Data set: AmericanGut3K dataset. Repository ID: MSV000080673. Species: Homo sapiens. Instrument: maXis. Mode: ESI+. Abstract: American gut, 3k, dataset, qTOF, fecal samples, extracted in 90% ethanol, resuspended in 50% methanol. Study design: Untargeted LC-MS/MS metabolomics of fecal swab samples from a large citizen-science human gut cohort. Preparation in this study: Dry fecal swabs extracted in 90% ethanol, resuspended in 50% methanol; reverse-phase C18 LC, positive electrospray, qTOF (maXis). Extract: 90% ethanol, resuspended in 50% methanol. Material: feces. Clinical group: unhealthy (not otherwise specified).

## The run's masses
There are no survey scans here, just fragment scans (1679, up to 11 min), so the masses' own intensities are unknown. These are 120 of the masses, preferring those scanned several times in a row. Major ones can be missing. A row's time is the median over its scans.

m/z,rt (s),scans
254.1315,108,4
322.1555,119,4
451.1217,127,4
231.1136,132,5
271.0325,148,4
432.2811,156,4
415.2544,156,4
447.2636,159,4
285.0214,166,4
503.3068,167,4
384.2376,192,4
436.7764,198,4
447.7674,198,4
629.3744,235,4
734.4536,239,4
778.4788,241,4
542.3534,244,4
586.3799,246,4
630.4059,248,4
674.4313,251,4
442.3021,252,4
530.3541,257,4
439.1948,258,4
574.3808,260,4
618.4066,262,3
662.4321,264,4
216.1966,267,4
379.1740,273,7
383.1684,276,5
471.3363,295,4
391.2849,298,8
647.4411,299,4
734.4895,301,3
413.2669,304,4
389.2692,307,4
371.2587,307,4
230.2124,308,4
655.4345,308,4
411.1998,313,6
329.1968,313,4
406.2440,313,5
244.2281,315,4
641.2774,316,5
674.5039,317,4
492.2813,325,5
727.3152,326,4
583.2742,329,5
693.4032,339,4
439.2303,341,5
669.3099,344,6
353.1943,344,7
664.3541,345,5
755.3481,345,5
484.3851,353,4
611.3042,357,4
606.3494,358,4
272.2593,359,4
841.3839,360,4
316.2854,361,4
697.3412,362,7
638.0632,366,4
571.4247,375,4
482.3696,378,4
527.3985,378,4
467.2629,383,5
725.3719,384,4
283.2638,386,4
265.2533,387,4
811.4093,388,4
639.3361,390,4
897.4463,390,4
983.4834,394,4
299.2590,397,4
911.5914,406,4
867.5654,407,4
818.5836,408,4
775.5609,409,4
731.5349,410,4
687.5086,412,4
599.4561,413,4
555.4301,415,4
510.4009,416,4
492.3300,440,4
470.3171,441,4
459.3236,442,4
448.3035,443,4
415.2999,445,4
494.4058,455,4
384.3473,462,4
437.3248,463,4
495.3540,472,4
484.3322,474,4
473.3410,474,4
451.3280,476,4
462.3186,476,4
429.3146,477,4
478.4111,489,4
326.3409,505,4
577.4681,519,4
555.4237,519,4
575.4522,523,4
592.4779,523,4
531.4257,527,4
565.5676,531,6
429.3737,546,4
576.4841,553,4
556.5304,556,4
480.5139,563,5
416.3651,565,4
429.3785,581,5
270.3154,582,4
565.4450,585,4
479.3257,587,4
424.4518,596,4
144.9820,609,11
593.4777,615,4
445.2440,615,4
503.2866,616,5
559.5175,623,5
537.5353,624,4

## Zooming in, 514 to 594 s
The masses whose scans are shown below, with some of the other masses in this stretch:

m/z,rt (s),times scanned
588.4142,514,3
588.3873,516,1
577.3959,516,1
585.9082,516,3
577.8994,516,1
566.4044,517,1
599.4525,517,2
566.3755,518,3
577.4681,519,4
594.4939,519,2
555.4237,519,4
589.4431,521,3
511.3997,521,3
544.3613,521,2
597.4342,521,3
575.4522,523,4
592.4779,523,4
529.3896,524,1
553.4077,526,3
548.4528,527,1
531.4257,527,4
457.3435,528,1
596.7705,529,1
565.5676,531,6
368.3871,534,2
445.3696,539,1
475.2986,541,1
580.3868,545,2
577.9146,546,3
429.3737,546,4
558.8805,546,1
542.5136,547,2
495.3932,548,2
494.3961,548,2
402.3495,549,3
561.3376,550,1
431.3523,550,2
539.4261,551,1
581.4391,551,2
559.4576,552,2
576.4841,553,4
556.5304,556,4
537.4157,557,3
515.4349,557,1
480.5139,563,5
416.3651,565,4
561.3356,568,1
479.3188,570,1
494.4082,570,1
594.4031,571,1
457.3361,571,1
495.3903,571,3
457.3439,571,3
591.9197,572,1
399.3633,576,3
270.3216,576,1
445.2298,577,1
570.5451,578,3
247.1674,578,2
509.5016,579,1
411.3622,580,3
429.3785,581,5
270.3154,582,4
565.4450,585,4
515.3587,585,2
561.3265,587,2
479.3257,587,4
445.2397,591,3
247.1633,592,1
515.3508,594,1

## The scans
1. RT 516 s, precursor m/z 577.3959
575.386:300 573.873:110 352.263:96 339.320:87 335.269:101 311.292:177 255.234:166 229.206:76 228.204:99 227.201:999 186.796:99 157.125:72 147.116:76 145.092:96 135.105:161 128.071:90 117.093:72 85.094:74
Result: Best ion formula, uncertain: C30H57O10+. A better scan would help confirm this.
Peak formulas, by exact mass: 147.116 C11H15+; 227.201 C14H27O2+; 311.292 C20H39O2+
Candidates for C30H56O10 [M+H]+, with the chance of each: CCCCCCCCCCCC(O)CC(=O)OC(CCCCCCC)CC(=O)OC1OC(CO)C(O)C(O)C1O: 9%; C=C(C)C(=O)OCCOCCOCCOCCOCCOCCOCCOC(=O)CCCCCCCCCCC: 7%; CCCCCCCCCCCC(CC(=O)OC(=O)CC(O)CCCCCCC)OC1OC(CO)C(O)C(O)C1O: 5%; other: 79%

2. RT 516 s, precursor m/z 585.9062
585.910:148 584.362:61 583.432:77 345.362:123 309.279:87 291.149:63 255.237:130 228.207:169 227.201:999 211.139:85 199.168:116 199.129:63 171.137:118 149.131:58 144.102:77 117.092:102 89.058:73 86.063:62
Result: By mass alone: 144.102 C7H14NO2+, 117.092 C6H13O2+.

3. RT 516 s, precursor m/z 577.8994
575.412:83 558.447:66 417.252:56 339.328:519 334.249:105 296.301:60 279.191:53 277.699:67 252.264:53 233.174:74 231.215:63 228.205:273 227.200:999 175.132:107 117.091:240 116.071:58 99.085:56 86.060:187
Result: By mass alone: 116.071 C5H10NO2+, 86.060 C4H8NO+.

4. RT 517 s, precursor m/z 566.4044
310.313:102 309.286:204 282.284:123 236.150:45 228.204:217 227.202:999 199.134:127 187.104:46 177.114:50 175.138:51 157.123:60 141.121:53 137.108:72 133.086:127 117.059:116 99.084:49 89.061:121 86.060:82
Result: By mass alone: 86.060 C4H8NO+.

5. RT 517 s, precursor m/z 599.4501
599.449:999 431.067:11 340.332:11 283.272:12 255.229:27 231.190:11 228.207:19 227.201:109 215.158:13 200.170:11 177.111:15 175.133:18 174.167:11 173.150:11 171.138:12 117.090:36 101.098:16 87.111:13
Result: Best ion formula, uncertain: C34H63O8+. A better scan would help confirm this.
Peak formulas, by exact mass: 117.090 C6H13O2+; 171.138 C10H19O2+; 175.133 C9H19O3+; 227.201 C14H27O2+; 599.449 C34H63O8+ (precursor)

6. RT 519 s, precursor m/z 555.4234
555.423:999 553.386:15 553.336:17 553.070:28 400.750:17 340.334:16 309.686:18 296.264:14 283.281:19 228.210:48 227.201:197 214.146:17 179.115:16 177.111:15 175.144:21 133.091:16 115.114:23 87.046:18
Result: Best ion formula, uncertain: C30H60NaO7+.
Peak formulas, by exact mass: 227.201 C14H27O2+; 555.423 C30H60NaO7+ (precursor)

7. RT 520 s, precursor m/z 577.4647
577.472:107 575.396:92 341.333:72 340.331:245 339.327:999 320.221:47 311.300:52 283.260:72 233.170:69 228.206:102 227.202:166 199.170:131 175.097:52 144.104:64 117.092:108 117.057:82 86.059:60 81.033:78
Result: Best ion formula, uncertain: C32H65O8+. A better scan would help confirm this.
Peak formulas, by exact mass: 81.033 C5H5O+; 175.097 C8H15O4+; 199.170 C12H23O2+; 339.327 C22H43O2+; 577.472 C32H65O8+ (precursor)
Candidates for C32H64O8 [M+H]+, with the chance of each: CCCCCCCCCCCCCCCCCC(=O)OCCCCOCCOCCOCCOCCOCCO: 10%; CCCCCCCCC=CCCCCCCCCOCCOCCOCCOCCOCCOCCOCCO: 3%; other: 87%

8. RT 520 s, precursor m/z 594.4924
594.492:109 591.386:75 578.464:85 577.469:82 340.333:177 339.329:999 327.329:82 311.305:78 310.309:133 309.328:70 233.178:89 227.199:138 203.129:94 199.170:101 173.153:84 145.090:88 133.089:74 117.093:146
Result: Best ion formula, uncertain: C32H68NO8+. Another ion of the same compound would help confirm this.

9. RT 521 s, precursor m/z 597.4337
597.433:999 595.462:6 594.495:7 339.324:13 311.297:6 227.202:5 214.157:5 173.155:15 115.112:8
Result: Best ion formula, uncertain: C32H62NaO8+. Another ion of the same compound would help confirm this.

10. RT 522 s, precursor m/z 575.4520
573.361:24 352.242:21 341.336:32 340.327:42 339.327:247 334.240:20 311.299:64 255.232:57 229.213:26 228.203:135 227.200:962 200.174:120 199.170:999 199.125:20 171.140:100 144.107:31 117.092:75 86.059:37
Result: The ion is C32H63O8+. A better scan would help confirm this.
Peak formulas, by exact mass: 117.092 C6H13O2+; 199.170 C12H23O2+; 227.200 C14H27O2+; 255.232 C16H31O2+; 339.327 C22H43O2+
Candidates for C32H62O8 [M+H]+, with the chance of each: CCCCCCCCCCCC(=O)OCCOCCOCCOCCOCCOC(=O)CCCCCCCCC: 10%; other: 90%

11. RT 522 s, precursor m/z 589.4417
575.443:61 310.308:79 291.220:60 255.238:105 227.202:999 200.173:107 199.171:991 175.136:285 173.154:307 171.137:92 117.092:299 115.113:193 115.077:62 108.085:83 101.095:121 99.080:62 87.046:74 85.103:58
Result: Best ion formula, uncertain: C36H61O6+. A better scan would help confirm this.

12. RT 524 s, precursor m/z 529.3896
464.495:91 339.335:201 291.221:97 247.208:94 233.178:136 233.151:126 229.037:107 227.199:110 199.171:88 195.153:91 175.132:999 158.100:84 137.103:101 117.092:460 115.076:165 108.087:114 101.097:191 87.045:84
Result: Best ion formula, uncertain: C33H53O5+. A better scan would help confirm this.
Peak formulas, by exact mass: 115.076 C6H11O2+; 117.092 C6H13O2+; 175.132 C9H19O3+; 227.199 C14H27O2+

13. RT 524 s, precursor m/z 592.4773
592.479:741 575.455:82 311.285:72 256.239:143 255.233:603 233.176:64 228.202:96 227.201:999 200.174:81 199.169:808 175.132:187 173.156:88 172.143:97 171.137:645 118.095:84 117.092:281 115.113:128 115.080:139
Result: Best ion formula, uncertain: C32H66NO8+. Another ion of the same compound would help confirm this.
Peak formulas, by exact mass: 171.137 C10H19O2+; 175.132 C9H19O3+; 199.169 C12H23O2+; 227.201 C14H27O2+; 255.233 C16H31O2+; 592.479 C32H66NO8+ (precursor)

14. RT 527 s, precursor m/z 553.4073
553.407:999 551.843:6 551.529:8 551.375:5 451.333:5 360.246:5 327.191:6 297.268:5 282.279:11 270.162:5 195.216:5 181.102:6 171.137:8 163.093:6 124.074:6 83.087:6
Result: The ion is C30H58NaO7+. Another ion of the same compound would help confirm this.

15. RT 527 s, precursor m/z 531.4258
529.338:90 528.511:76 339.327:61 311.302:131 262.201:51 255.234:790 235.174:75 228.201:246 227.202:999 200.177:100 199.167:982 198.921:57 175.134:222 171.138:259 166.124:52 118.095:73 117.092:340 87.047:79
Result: The ion is C30H59O7+. A better scan would help confirm this.

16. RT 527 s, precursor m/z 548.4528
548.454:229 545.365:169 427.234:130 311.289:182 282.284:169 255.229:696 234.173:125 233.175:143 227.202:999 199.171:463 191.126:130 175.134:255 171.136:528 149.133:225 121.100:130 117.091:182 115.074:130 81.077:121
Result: Best ion formula, uncertain: C30H62NO7+. A better scan would help confirm this.

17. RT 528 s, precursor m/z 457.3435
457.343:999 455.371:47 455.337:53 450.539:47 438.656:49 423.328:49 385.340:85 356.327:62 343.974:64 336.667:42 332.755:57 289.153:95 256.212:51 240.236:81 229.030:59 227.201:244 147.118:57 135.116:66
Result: Best ion formula, uncertain: C28H45N2O3+. A better scan would help confirm this.

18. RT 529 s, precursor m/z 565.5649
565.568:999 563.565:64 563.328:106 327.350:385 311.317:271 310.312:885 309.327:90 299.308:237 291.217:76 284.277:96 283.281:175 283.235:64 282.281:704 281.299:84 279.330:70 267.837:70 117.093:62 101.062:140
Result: The ion is C36H73N2O2+. A better scan would help confirm this.

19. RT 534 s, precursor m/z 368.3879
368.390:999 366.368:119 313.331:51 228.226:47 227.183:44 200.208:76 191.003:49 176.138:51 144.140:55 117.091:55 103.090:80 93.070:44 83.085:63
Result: Best ion formula, uncertain: C24H50NO+. A better scan would help confirm this.

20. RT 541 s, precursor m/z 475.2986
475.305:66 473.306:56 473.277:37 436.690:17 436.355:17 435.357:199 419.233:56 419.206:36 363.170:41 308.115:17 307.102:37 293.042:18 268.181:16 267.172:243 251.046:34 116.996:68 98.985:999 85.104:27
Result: Best ion formula, uncertain: C28H44O4P+. A better scan would help confirm this.

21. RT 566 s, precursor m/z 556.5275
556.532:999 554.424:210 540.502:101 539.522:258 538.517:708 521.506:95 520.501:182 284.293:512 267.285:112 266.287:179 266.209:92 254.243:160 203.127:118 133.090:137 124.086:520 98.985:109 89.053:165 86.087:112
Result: The ion is C34H70NO4+. A better scan would help confirm this.

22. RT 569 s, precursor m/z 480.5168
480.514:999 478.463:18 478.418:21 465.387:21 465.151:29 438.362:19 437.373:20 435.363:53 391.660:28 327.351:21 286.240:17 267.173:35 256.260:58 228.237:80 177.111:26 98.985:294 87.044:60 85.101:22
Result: Best ion formula, uncertain: C32H66NO+. A better scan would help confirm this.

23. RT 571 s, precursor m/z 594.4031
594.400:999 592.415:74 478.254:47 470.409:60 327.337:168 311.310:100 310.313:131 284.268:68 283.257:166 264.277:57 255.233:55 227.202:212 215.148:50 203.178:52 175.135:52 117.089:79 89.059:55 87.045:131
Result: By mass alone: 89.059 C4H9O2+, 87.045 C4H7O2+. Possible markers: 89.059 (polyethylene glycol unit).

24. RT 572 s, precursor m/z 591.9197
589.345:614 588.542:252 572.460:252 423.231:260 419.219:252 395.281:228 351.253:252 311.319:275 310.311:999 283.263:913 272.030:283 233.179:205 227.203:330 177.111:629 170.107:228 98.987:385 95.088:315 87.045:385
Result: Not annotated.

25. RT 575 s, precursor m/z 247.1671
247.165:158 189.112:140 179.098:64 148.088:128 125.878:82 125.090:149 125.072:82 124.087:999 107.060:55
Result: Best ion formula, uncertain: C12H19N6+.
Peak formulas, by exact mass: 107.060 C6H7N2+ (loss of C6H12N4); 124.087 C6H10N3+ (loss of C6H9N3); 189.112 C10H13N4+ (loss of C2H6N2); 247.165 C12H19N6+ (precursor)

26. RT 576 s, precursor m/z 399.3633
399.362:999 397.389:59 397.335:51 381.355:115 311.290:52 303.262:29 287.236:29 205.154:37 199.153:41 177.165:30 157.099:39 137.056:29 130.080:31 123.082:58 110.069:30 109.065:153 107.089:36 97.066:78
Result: The ion is C28H47O+. A better scan would help confirm this.

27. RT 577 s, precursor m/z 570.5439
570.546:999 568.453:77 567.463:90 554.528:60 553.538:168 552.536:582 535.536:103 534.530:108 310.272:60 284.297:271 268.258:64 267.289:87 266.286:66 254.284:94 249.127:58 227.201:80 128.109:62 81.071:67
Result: Best ion formula, uncertain: C35H72NO4+. A better scan would help confirm this.

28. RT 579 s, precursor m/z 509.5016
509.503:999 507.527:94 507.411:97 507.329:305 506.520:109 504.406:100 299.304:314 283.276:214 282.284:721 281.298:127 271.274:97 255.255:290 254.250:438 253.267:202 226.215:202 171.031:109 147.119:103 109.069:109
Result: Best ion formula, uncertain: C32H65N2O2+. A better scan would help confirm this.

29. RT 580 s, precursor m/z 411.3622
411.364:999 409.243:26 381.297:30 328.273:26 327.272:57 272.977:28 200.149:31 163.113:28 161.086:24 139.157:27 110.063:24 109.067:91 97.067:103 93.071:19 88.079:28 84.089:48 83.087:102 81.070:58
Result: Best ion formula, uncertain: C29H47O+. A better scan would help confirm this.

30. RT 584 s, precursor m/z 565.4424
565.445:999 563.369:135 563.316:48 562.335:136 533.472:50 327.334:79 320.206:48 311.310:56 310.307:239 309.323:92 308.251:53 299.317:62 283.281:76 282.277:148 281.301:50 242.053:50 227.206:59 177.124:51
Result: Best ion formula, uncertain: C32H62NaO6+. Another ion of the same compound would help confirm this.

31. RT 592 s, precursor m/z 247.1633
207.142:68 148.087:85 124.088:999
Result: Best ion formula, uncertain: C11H23N2O4+. A better scan would help confirm this.

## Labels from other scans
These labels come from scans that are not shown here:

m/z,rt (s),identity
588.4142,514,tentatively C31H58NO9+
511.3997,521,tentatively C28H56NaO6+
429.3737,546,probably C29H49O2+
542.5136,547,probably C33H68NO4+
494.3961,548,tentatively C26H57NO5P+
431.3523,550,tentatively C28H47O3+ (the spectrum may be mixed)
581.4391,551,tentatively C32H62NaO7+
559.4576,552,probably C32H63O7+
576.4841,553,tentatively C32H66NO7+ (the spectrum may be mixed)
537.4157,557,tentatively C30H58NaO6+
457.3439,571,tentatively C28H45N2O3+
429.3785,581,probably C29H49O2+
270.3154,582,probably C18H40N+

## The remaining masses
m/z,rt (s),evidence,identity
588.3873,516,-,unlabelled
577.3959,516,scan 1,tentatively C30H57O10+
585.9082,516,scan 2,unlabelled
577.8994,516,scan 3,unlabelled
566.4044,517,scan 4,unlabelled
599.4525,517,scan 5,tentatively C34H63O8+
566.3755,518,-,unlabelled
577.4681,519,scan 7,tentatively C32H65O8+
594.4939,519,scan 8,tentatively C32H68NO8+
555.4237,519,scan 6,tentatively C30H60NaO7+
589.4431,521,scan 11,tentatively C36H61O6+
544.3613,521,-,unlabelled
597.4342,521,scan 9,tentatively C32H62NaO8+
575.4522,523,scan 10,probably C32H63O8+
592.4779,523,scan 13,tentatively C32H66NO8+
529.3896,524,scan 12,tentatively C33H53O5+
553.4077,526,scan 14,probably C30H58NaO7+
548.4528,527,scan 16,tentatively C30H62NO7+
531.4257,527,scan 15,probably C30H59O7+
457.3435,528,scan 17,tentatively C28H45N2O3+
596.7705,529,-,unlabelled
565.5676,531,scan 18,probably C36H73N2O2+
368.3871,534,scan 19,tentatively C24H50NO+
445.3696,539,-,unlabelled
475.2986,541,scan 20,tentatively C28H44O4P+
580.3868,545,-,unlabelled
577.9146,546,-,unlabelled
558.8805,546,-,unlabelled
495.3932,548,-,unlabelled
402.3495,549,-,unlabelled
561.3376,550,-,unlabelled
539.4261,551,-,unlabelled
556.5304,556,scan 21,probably C34H70NO4+
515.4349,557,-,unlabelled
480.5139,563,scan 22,tentatively C32H66NO+
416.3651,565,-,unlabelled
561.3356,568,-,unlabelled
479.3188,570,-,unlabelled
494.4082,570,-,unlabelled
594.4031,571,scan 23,unlabelled
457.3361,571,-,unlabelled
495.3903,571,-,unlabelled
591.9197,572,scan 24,unlabelled
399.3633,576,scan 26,probably C28H47O+
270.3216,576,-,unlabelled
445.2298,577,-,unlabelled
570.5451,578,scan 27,tentatively C35H72NO4+
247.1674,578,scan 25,tentatively C12H19N6+
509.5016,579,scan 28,tentatively C32H65N2O2+
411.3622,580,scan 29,tentatively C29H47O+
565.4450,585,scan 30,tentatively C32H62NaO6+
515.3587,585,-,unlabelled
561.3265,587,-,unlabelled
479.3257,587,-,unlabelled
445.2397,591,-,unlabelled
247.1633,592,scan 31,tentatively C11H23N2O4+
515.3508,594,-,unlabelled